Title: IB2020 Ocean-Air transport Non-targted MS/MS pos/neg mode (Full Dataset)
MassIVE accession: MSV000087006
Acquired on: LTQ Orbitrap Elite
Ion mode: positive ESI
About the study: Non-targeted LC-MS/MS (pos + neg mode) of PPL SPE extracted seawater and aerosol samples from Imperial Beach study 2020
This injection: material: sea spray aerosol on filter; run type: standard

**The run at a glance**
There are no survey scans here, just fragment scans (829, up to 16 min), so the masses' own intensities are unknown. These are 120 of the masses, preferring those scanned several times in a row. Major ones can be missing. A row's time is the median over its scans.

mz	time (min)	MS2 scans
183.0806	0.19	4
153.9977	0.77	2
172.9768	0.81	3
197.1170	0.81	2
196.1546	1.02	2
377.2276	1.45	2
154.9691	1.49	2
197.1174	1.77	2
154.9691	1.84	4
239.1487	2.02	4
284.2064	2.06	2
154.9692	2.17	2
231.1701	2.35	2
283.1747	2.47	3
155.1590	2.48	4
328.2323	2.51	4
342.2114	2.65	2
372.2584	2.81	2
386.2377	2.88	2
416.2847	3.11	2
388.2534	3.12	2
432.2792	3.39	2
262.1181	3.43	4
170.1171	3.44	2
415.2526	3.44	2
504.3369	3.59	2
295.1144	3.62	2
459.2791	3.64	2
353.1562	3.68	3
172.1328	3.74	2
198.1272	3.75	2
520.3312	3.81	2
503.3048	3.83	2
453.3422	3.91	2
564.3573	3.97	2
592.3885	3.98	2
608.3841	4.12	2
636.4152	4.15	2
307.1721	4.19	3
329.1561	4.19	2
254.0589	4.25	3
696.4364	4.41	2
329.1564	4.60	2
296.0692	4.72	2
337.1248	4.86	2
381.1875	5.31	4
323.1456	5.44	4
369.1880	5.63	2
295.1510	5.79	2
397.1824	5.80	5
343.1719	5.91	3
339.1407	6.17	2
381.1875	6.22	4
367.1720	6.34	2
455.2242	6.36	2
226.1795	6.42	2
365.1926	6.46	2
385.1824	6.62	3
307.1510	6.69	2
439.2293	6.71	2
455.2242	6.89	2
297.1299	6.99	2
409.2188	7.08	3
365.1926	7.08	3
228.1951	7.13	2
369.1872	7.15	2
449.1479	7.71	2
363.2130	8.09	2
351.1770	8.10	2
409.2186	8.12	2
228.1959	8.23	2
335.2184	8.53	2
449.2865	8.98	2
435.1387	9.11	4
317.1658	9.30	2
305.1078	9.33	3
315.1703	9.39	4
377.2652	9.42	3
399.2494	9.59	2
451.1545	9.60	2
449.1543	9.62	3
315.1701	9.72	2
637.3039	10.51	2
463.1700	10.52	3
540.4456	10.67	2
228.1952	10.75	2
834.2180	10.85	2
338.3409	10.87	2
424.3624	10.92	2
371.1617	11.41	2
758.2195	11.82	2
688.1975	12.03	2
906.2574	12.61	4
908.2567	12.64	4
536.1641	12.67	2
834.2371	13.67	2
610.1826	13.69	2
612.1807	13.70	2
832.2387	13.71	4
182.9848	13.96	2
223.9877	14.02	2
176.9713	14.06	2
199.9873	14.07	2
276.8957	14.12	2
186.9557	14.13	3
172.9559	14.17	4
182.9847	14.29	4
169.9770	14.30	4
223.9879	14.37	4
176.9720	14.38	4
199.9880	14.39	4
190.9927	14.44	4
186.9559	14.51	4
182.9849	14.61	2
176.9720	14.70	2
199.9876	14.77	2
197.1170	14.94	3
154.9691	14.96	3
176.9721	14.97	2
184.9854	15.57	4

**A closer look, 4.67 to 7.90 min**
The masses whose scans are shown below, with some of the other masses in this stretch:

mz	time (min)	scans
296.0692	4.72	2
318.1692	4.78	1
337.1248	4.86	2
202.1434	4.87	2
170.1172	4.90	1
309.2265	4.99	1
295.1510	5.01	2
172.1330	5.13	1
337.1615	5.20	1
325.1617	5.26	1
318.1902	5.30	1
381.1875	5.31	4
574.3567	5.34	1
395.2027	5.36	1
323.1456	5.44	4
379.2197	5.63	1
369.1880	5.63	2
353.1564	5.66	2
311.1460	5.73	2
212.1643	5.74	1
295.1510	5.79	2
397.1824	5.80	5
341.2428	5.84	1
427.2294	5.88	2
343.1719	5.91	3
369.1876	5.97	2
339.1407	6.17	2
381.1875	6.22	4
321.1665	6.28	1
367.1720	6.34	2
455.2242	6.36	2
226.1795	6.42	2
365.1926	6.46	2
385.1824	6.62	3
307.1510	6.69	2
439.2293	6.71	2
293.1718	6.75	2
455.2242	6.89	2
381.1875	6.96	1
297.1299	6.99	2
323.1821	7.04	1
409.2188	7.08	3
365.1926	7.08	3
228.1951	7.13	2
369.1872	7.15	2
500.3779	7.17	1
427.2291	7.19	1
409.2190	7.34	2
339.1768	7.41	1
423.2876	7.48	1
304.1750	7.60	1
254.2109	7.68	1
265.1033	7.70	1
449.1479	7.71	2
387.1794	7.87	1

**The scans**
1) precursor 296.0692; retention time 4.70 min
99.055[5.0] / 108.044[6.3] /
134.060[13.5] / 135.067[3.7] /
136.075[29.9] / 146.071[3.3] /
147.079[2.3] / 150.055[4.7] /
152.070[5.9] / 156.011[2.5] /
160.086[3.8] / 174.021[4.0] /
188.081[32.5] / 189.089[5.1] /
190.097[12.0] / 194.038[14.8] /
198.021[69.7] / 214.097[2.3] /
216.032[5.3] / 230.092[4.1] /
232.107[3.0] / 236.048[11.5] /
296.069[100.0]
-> Level 2: Acetyl-sulfamethoxazole | C12H13N3O4S | [M+H]+ | CC(=O)Nc1ccc(S(=O)(=O)Nc2cc(C)on2)cc1.
Peak assignments:
  99.055 C4H7N2O+ (*Nc1cc(C)on1)
  108.044 C6H6NO+
  134.060 C8H8NO+ (*c1ccc(NC(C)=O)cc1)
  136.075 C8H10NO+ (*c1ccc(NC(C)=O)cc1)
  146.071 C8H8N3+
  150.055 C8H8NO2+
  156.011 C6H6NO2S+
  160.086 C9H10N3+
  188.081 C10H10N3O+
  190.097 C10H12N3O+
  194.038 C8H8N3OS+
  198.021 C8H8NO3S+ (*S(=O)(=O)c1ccc(NC(C)=O)cc1)
  230.092 C12H12N3O2+ (H2O2S lost)
  232.107 C12H14N3O2+ (O2S lost)
  236.048 C10H10N3O2S+ (C2H4O2 lost)
  296.069 C12H14N3O4S+ (precursor)

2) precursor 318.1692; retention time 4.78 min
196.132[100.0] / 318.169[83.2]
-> Ion formula C18H24NO4+; adduct and structure open. Estimated probability 1.00.
Peak assignments:
  196.132 C11H18NO2+
  318.169 C18H24NO4+ (precursor)

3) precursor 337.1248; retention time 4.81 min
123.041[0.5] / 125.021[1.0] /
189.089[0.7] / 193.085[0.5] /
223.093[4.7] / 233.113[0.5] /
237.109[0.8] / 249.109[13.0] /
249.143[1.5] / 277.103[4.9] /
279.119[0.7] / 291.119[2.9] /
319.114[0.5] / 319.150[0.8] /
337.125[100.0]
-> Likely formula C15H22O7 ([M+Na]+, ion C15H22NaO7+). Estimated probability 0.98.
Peak assignments:
  125.021 C4H6NaO3+
  193.085 C11H13O3+
  223.093 C10H16NaO4+
  237.109 C11H18NaO4+
  249.109 C12H18NaO4+ (C3H4O3 lost)
  277.103 C13H18NaO5+ (C2H4O2 lost)
  279.119 C13H20NaO5+ (C2H2O2 lost)
  291.119 C14H20NaO5+ (CH2O2 lost)
  319.114 C15H20NaO6+ (H2O lost)
  337.125 C15H22NaO7+ (precursor)

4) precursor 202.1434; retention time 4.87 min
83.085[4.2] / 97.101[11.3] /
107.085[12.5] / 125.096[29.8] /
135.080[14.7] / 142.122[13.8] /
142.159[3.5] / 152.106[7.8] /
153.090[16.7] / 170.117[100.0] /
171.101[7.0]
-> Likely formula C10H19NO3 ([M+H]+, ion C10H20NO3+). Estimated probability 0.98.
Peak assignments:
  83.085 C6H11+
  97.101 C7H13+
  107.085 C8H11+
  125.096 C8H13O+ (C2H7NO2 lost)
  135.080 C9H11O+
  142.122 C8H16NO+ (C2H4O2 lost)
  152.106 C9H14NO+
  153.090 C9H13O2+
  170.117 C9H16NO2+ (CH4O lost)
  171.101 C9H15O3+ (CH5N lost)
Ranked candidates for C10H19NO3 [M+H]+:
  methyl 9-amino-9-oxononanoate, COC(=O)CCCCCCCC(N)=O (42%)
  10-amino-10-oxodecanoic acid, NC(=O)CCCCCCCCC(=O)O (3%)
  8-amino-3,6-dimethyl-8-oxooctanoic acid, CC(CCC(C)CC(=O)O)CC(N)=O (3%)
  not listed (52%)

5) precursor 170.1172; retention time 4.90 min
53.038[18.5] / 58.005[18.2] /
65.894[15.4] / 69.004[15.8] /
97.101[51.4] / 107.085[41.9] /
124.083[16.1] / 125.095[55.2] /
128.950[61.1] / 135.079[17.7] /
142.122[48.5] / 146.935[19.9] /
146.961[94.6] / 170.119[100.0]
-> Ion formula C9H16NO2+; adduct and structure open. Possibly formed in the source. Estimated probability 0.99.
Peak assignments:
  53.038 C4H5+
  97.101 C7H13+ (C2H3NO2 lost)
  107.085 C8H11+ (CH5NO2 lost)
  125.095 C8H13O+ (CH3NO lost)
  135.079 C9H11O+ (H2O + NH3 lost)
  142.122 C8H16NO+ (CO lost)
  170.119 C9H16NO2+ (precursor)

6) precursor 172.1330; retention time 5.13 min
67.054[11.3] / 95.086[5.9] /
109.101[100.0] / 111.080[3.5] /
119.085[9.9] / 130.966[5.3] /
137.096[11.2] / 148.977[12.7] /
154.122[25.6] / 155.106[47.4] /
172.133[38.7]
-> Ion formula C9H18NO2+; adduct and structure open. Estimated probability 1.00.
Peak assignments:
  67.054 C5H7+
  95.086 C7H11+ (C2H7NO2 lost)
  109.101 C8H13+ (CH5NO2 lost)
  119.085 C9H11+ (2 H2O + NH3 lost)
  137.096 C9H13O+ (H2O + NH3 lost)
  154.122 C9H16NO+ (H2O lost)
  155.106 C9H15O2+ (NH3 lost)
  172.133 C9H18NO2+ (precursor)

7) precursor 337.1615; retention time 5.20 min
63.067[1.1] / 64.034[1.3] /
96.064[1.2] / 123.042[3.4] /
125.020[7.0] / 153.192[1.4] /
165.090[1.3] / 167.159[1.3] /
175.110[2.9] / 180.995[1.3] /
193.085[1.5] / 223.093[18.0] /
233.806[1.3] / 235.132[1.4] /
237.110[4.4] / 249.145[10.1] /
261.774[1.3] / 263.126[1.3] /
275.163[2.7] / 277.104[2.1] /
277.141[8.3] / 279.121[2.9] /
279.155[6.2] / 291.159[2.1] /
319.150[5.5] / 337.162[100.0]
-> Likely formula C16H26O6 ([M+Na]+, ion C16H26NaO6+). Estimated probability 0.92.
Peak assignments:
  123.042 C5H8NaO2+
  125.020 C4H6NaO3+
  165.090 C10H13O2+
  193.085 C11H13O3+
  223.093 C10H16NaO4+
  235.132 C14H19O3+
  249.145 C13H22NaO3+ (C3H4O3 lost)
  263.126 C15H19O4+
  277.104 C13H18NaO5+ (C3H8O lost)
  277.141 C16H21O4+
  279.155 C14H24NaO4+ (C2H2O2 lost)
  319.150 C16H24NaO5+ (H2O lost)
  337.162 C16H26NaO6+ (precursor)

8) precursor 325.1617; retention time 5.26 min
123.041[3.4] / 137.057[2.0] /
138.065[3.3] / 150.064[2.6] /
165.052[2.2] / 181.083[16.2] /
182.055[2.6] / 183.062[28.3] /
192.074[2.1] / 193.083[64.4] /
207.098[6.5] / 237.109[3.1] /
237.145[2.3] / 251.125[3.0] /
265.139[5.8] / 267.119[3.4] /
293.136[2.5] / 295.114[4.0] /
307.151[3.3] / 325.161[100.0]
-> Likely formula C15H26O6 ([M+Na]+, ion C15H26NaO6+). Estimated probability 0.92.
Peak assignments:
  123.041 C5H8NaO2+
  181.083 C8H14NaO3+
  183.062 C7H12NaO4+
  193.083 C9H14NaO3+
  207.098 C10H16NaO3+
  237.109 C11H18NaO4+ (C4H8O2 lost)
  251.125 C12H20NaO4+ (C3H6O2 lost)
  265.139 C13H22NaO4+ (C2H4O2 lost)
  267.119 C12H20NaO5+ (C3H6O lost)
  295.114 C13H20NaO6+ (C2H6 lost)
  307.151 C15H24NaO5+ (H2O lost)
  325.161 C15H26NaO6+ (precursor)

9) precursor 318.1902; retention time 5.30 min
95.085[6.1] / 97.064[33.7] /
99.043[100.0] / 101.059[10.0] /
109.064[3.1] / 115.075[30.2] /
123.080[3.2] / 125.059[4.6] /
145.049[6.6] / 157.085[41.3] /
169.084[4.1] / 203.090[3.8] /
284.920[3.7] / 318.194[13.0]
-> Likely formula C15H24O6 ([M+NH4]+, ion C15H28NO6+). Estimated probability 0.93.
Peak assignments:
  95.085 C7H11+
  97.064 C6H9O+
  99.043 C5H7O2+
  101.059 C5H9O2+
  115.075 C6H11O2+
  125.059 C7H9O2+
  145.049 C6H9O4+
  157.085 C8H13O3+
  318.194 C15H28NO6+ (precursor)

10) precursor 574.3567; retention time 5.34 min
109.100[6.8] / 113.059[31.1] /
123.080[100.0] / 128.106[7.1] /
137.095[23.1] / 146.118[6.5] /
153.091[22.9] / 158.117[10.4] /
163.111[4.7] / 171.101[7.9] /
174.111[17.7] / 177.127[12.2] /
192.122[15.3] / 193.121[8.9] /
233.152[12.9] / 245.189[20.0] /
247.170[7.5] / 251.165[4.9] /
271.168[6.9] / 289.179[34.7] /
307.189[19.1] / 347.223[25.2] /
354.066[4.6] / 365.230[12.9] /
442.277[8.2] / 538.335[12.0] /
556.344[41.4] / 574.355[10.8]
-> Likely formula C29H51NO10 ([M+H]+, ion C29H52NO10+). Estimated probability 0.80.
Peak assignments:
  109.100 C8H13+
  113.059 C6H9O2+
  123.080 C8H11O+
  128.106 C7H14NO+
  137.095 C9H13O+
  153.091 C9H13O2+
  158.117 C8H16NO2+
  163.111 C11H15O+
  171.101 C9H15O3+
  174.111 C8H16NO3+
  177.127 C12H17O+
  192.122 C8H18NO4+
  193.121 C12H17O2+
  233.152 C15H21O2+
  245.189 C17H25O+
  271.168 C18H23O2+
  289.179 C18H25O3+
  307.189 C18H27O4+
  365.230 C21H33O5+
  442.277 C23H40NO7+
  538.335 C29H48NO8+ (2 H2O lost)
  556.344 C29H50NO9+ (H2O lost)
  574.355 C29H52NO10+ (precursor)

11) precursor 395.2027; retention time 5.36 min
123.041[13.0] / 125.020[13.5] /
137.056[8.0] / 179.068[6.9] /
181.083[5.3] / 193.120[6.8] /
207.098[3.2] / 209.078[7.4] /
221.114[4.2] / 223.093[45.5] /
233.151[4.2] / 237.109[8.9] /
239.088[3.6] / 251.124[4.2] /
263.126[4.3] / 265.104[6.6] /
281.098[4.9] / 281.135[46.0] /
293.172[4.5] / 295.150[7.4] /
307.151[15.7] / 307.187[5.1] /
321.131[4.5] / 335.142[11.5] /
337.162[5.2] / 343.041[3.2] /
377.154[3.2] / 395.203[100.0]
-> Likely formula C19H32O7 ([M+Na]+, ion C19H32NaO7+). Estimated probability 0.97.
Peak assignments:
  123.041 C5H8NaO2+
  125.020 C4H6NaO3+
  137.056 C6H10NaO2+
  179.068 C8H12NaO3+
  181.083 C8H14NaO3+
  193.120 C10H18NaO2+
  207.098 C10H16NaO3+
  209.078 C9H14NaO4+
  221.114 C11H18NaO3+
  223.093 C10H16NaO4+
  233.151 C13H22NaO2+
  237.109 C11H18NaO4+
  239.088 C10H16NaO5+
  251.124 C12H20NaO4+
  265.104 C12H18NaO5+
  281.098 C12H18NaO6+
  281.135 C13H22NaO5+
  293.172 C15H26NaO4+
  295.150 C14H24NaO5+
  307.151 C15H24NaO5+ (C4H8O2 lost)
  307.187 C16H28NaO4+ (C3H4O3 lost)
  395.203 C19H32NaO7+ (precursor)
Ranked candidates for C19H32O7 [M+Na]+:
  Myriaporone 3, CC=CC(C)C1OC1(C)C(O)C(CO)C(=O)C1COC(O)(CC)CC1O (31%)
  CC=CC(C)C1OC1(C)C(O)C(CO)C(=O)C(CO)C(O)CC(=O)CC (7%)
  not listed (62%)

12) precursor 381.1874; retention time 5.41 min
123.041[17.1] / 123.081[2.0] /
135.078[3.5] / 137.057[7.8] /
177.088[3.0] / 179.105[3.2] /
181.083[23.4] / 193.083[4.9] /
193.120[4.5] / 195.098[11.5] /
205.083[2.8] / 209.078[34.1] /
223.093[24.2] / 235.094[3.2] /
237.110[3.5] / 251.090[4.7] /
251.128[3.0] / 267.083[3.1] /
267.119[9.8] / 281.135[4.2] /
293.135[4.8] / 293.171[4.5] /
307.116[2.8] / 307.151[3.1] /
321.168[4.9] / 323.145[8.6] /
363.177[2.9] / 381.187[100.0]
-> Likely formula C18H30O7 ([M+Na]+, ion C18H30NaO7+). Estimated probability 0.95.
Peak assignments:
  123.041 C5H8NaO2+
  123.081 C8H11O+
  135.078 C7H12NaO+
  137.057 C6H10NaO2+
  177.088 C9H14NaO2+
  179.105 C9H16NaO2+
  181.083 C8H14NaO3+
  193.083 C9H14NaO3+
  193.120 C10H18NaO2+
  195.098 C9H16NaO3+
  205.083 C10H14NaO3+
  209.078 C9H14NaO4+
  223.093 C10H16NaO4+
  235.094 C11H16NaO4+
  251.128 C14H19O4+
  267.083 C11H16NaO6+
  267.119 C12H20NaO5+
  281.135 C13H22NaO5+
  293.135 C14H22NaO5+ (C4H8O2 lost)
  293.171 C15H26NaO4+ (C3H4O3 lost)
  307.151 C15H24NaO5+ (C3H6O2 lost)
  321.168 C18H25O5+
  323.145 C15H24NaO6+ (C3H6O lost)
  363.177 C18H28NaO6+ (H2O lost)
  381.187 C18H30NaO7+ (precursor)

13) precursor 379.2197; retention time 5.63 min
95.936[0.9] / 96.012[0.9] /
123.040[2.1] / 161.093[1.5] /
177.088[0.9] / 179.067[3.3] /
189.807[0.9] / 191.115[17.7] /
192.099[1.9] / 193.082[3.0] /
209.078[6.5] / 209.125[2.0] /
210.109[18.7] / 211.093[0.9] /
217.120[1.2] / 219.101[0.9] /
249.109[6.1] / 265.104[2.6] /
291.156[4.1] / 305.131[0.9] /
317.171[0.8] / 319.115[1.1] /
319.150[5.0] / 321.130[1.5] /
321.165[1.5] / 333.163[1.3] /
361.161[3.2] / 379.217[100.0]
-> Likely formula C18H32N2O5 ([M+Na]+, ion C18H32N2NaO5+). Estimated probability 0.86.
Peak assignments:
  161.093 C9H14NaO+
  177.088 C9H14NaO2+
  179.067 C8H12NaO3+
  191.115 C9H16N2NaO+
  192.099 C9H15NNaO2+
  193.082 C9H14NaO3+
  209.078 C9H14NaO4+
  209.125 C9H18N2NaO2+
  210.109 C9H17NNaO3+
  211.093 C9H16NaO4+
  217.120 C12H18NaO2+
  249.109 C12H18NaO4+
  265.104 C12H18NaO5+
  291.156 C15H24NaO4+ (C3H8N2O lost)
  317.171 C17H26NaO4+ (CH6N2O lost)
  319.150 C16H24NaO5+ (C2H8N2 lost)
  321.165 C16H26NaO5+ (C2H6N2 lost)
  379.217 C18H32N2NaO5+ (precursor)

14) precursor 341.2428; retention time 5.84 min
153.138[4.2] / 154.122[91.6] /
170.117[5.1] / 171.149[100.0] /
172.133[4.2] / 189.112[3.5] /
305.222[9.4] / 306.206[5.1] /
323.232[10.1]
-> Ion formula C18H33N2O4+; adduct and structure open. Estimated probability 0.99.
Peak assignments:
  153.138 C9H17N2+
  154.122 C9H16NO+
  170.117 C9H16NO2+
  171.149 C9H19N2O+
  172.133 C9H18NO2+
  305.222 C18H29N2O2+ (2 H2O lost)
  306.206 C18H28NO3+ (H2O + NH3 lost)
  323.232 C18H31N2O3+ (H2O lost)

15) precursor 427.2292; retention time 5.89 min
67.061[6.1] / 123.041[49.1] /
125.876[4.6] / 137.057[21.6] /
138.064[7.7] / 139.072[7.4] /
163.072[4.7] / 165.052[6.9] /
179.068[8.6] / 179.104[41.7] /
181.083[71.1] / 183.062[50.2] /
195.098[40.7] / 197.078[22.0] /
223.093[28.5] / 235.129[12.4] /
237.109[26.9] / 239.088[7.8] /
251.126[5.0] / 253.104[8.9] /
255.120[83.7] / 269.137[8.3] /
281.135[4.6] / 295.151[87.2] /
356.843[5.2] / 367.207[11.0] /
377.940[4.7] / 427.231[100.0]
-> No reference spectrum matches. Ranked ion formulas (unconfirmed): C20H36NaO8+ 0.28. Neutral losses: C2H4O2 to 367.207.

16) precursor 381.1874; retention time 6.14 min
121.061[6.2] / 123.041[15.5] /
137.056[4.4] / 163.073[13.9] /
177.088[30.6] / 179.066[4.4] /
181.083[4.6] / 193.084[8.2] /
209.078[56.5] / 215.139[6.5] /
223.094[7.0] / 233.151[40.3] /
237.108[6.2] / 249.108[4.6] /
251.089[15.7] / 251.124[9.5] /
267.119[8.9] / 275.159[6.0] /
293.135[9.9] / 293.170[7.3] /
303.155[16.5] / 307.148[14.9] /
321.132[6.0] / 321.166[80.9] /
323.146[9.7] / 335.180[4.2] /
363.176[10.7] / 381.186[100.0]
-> Likely formula C18H30O7 ([M+Na]+, ion C18H30NaO7+). Estimated probability 0.92.
Peak assignments:
  121.061 C6H10NaO+
  123.041 C5H8NaO2+
  163.073 C8H12NaO2+
  177.088 C9H14NaO2+
  181.083 C8H14NaO3+
  209.078 C9H14NaO4+
  215.139 C13H20NaO+
  223.094 C10H16NaO4+
  233.151 C13H22NaO2+
  237.108 C11H18NaO4+
  249.108 C12H18NaO4+
  251.124 C12H20NaO4+
  267.119 C12H20NaO5+
  293.135 C14H22NaO5+ (C4H8O2 lost)
  303.155 C16H24NaO4+ (C2H6O3 lost)
  321.166 C16H26NaO5+ (C2H4O2 lost)
  363.176 C18H28NaO6+ (H2O lost)
  381.186 C18H30NaO7+ (precursor)

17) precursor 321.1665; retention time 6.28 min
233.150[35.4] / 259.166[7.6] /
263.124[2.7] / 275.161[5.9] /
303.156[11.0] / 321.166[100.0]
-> Likely formula C16H26O5 ([M+Na]+, ion C16H26NaO5+). Estimated probability 0.99.
Peak assignments:
  233.150 C13H22NaO2+ (C3H4O3 lost)
  259.166 C15H24NaO2+ (CH2O3 lost)
  263.124 C13H20NaO4+ (C3H6O lost)
  275.161 C15H24NaO3+ (CH2O2 lost)
  303.156 C16H24NaO4+ (H2O lost)
  321.166 C16H26NaO5+ (precursor)
Ranked candidates for C16H26O5 [M+Na]+:
  CC1CCC2(C)C(C)C(O)OC3OC4(C)CCC1C32OO4 (20%)
  CC1CCC2C(C)C(O)OC3OC4(C)CCC1C32COO4 (5%)
  CC1CCC2C(C)C(O)OC3OC4(C)CCCC1C32OO4 (5%)
  not listed (70%)

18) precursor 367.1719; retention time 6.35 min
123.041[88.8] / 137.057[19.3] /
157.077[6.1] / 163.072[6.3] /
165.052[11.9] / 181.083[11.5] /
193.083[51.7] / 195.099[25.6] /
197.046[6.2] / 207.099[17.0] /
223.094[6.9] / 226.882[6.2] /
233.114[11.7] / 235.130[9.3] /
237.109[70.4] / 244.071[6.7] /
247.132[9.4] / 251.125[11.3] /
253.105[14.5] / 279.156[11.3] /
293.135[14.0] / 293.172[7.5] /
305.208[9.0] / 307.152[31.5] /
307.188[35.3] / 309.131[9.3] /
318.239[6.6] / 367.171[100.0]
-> Likely formula C17H28O7 ([M+Na]+, ion C17H28NaO7+). Estimated probability 0.77.
Peak assignments:
  123.041 C5H8NaO2+
  137.057 C6H10NaO2+
  163.072 C8H12NaO2+
  165.052 C7H10NaO3+
  181.083 C8H14NaO3+
  193.083 C9H14NaO3+
  195.099 C9H16NaO3+
  207.099 C10H16NaO3+
  233.114 C12H18NaO3+
  235.130 C12H20NaO3+
  237.109 C11H18NaO4+
  247.132 C15H19O3+
  251.125 C12H20NaO4+
  253.105 C11H18NaO5+
  279.156 C14H24NaO4+ (C3H4O3 lost)
  293.135 C14H22NaO5+ (C3H6O2 lost)
  293.172 C15H26NaO4+ (C2H2O3 lost)
  367.171 C17H28NaO7+ (precursor)

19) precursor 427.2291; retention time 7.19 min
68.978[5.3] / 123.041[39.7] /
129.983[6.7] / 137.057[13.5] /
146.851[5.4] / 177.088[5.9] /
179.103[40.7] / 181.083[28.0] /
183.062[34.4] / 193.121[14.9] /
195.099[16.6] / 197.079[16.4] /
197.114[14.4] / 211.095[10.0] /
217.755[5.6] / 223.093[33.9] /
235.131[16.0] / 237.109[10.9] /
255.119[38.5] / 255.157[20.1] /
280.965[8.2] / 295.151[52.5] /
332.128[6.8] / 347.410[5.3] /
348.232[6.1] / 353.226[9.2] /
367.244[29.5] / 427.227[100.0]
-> Likely formula C20H36O8 ([M+Na]+, ion C20H36NaO8+). Estimated probability 0.85.
Peak assignments:
  123.041 C5H8NaO2+
  137.057 C6H10NaO2+
  177.088 C9H14NaO2+
  179.103 C9H16NaO2+
  181.083 C8H14NaO3+
  183.062 C7H12NaO4+
  193.121 C12H17O2+
  195.099 C9H16NaO3+
  197.114 C9H18NaO3+
  211.095 C11H15O4+
  223.093 C10H16NaO4+
  237.109 C11H18NaO4+
  255.119 C11H20NaO5+
  255.157 C12H24NaO4+
  295.151 C14H24NaO5+
  427.227 C20H36NaO8+ (precursor)

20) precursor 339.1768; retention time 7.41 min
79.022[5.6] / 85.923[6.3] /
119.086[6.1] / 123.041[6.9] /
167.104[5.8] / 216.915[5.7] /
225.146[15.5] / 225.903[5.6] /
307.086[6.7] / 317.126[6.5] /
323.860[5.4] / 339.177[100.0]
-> Tentative composition C16H28NaO6+.

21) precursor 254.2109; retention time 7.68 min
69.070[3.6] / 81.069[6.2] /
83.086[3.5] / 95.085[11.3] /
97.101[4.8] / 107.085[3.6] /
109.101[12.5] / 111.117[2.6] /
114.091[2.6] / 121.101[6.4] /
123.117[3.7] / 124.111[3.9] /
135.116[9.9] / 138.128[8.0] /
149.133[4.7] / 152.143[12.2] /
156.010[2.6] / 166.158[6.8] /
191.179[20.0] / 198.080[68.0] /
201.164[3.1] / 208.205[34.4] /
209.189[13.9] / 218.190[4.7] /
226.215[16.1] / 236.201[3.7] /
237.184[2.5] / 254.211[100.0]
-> Ion formula C15H28NO2+; adduct and structure open. Estimated probability 0.98.
Peak assignments:
  69.070 C5H9+
  81.069 C6H9+
  83.086 C6H11+
  95.085 C7H11+
  97.101 C7H13+
  107.085 C8H11+
  109.101 C8H13+
  121.101 C9H13+
  123.117 C9H15+
  124.111 C8H14N+
  135.116 C10H15+
  138.128 C9H16N+
  149.133 C11H17+
  152.143 C10H18N+
  166.158 C11H20N+ (C4H8O2 lost)
  191.179 C14H23+ (CH5NO2 lost)
  208.205 C14H26N+ (CH2O2 lost)
  209.189 C14H25O+ (CH3NO lost)
  218.190 C15H24N+ (2 H2O lost)
  226.215 C14H28NO+ (CO lost)
  236.201 C15H26NO+ (H2O lost)
  254.211 C15H28NO2+ (precursor)

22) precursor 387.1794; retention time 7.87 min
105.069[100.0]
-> Tentatively Cc1ccc(C2OC3COC(c4ccc(C)cc4)OC3C(C(O)CO)O2)cc1 (C22H26O6, [M+H]+). Estimated probability 0.56.
Peak assignments:
  105.069 C8H9+
Ranked candidates for C22H26O6 [M+H]+:
  Cc1ccc(C2OC3COC(c4ccc(C)cc4)OC3C(C(O)CO)O2)cc1 (56%)
  Cc1ccc(Cc2cc3c(cc2C)COC32OC(CO)C(O)C(O)C2O)cc1 (3%)
  not listed (41%)

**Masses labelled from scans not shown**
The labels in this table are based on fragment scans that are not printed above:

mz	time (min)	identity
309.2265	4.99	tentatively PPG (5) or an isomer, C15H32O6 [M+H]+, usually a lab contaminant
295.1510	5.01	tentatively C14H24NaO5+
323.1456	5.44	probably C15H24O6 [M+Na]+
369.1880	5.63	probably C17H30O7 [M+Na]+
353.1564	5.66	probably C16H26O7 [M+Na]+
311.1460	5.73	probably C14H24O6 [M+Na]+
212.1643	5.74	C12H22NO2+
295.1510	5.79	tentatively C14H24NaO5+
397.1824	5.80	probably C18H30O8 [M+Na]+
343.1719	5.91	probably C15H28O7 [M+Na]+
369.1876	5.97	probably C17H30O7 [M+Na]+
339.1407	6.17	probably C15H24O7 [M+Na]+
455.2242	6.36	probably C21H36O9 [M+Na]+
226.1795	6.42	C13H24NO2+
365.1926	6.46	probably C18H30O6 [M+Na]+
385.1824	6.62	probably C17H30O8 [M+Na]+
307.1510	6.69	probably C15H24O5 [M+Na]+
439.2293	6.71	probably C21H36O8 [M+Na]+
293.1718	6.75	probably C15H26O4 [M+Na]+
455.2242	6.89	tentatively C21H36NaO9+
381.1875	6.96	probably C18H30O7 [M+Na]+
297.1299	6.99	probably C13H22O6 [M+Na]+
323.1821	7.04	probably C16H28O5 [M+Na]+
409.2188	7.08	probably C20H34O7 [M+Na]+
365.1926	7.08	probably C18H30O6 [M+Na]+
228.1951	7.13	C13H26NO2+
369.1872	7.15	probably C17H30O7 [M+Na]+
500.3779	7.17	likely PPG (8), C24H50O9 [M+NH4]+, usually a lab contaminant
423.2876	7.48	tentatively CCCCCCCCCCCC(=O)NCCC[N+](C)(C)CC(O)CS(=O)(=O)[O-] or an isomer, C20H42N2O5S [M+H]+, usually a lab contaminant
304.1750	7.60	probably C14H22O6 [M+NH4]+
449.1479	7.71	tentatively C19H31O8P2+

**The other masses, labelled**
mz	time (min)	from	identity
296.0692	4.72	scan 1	putatively Acetyl-sulfamethoxazole, C12H13N3O4S [M+H]+
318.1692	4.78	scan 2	C18H24NO4+
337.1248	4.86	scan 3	probably C15H22O7 [M+Na]+
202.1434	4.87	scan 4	probably C10H19NO3 [M+H]+
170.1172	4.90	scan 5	C9H16NO2+
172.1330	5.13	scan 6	C9H18NO2+
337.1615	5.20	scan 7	probably C16H26O6 [M+Na]+
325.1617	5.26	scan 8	probably C15H26O6 [M+Na]+
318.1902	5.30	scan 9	probably C15H24O6 [M+NH4]+
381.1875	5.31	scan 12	probably C18H30O7 [M+Na]+
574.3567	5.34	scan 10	probably C29H51NO10 [M+H]+
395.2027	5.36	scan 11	probably C19H32O7 [M+Na]+
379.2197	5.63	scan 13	probably C18H32N2O5 [M+Na]+
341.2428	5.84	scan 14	C18H33N2O4+
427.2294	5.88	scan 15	unknown
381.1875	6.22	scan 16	probably C18H30O7 [M+Na]+
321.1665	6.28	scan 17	probably C16H26O5 [M+Na]+
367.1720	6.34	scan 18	probably C17H28O7 [M+Na]+
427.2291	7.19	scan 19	probably C20H36O8 [M+Na]+
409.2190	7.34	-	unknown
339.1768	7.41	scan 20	tentatively C16H28NaO6+
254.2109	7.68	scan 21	C15H28NO2+
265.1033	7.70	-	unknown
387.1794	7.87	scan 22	tentatively Cc1ccc(C2OC3COC(c4ccc(C)cc4)OC3C(C(O)CO)O2)cc1, C22H26O6 [M+H]+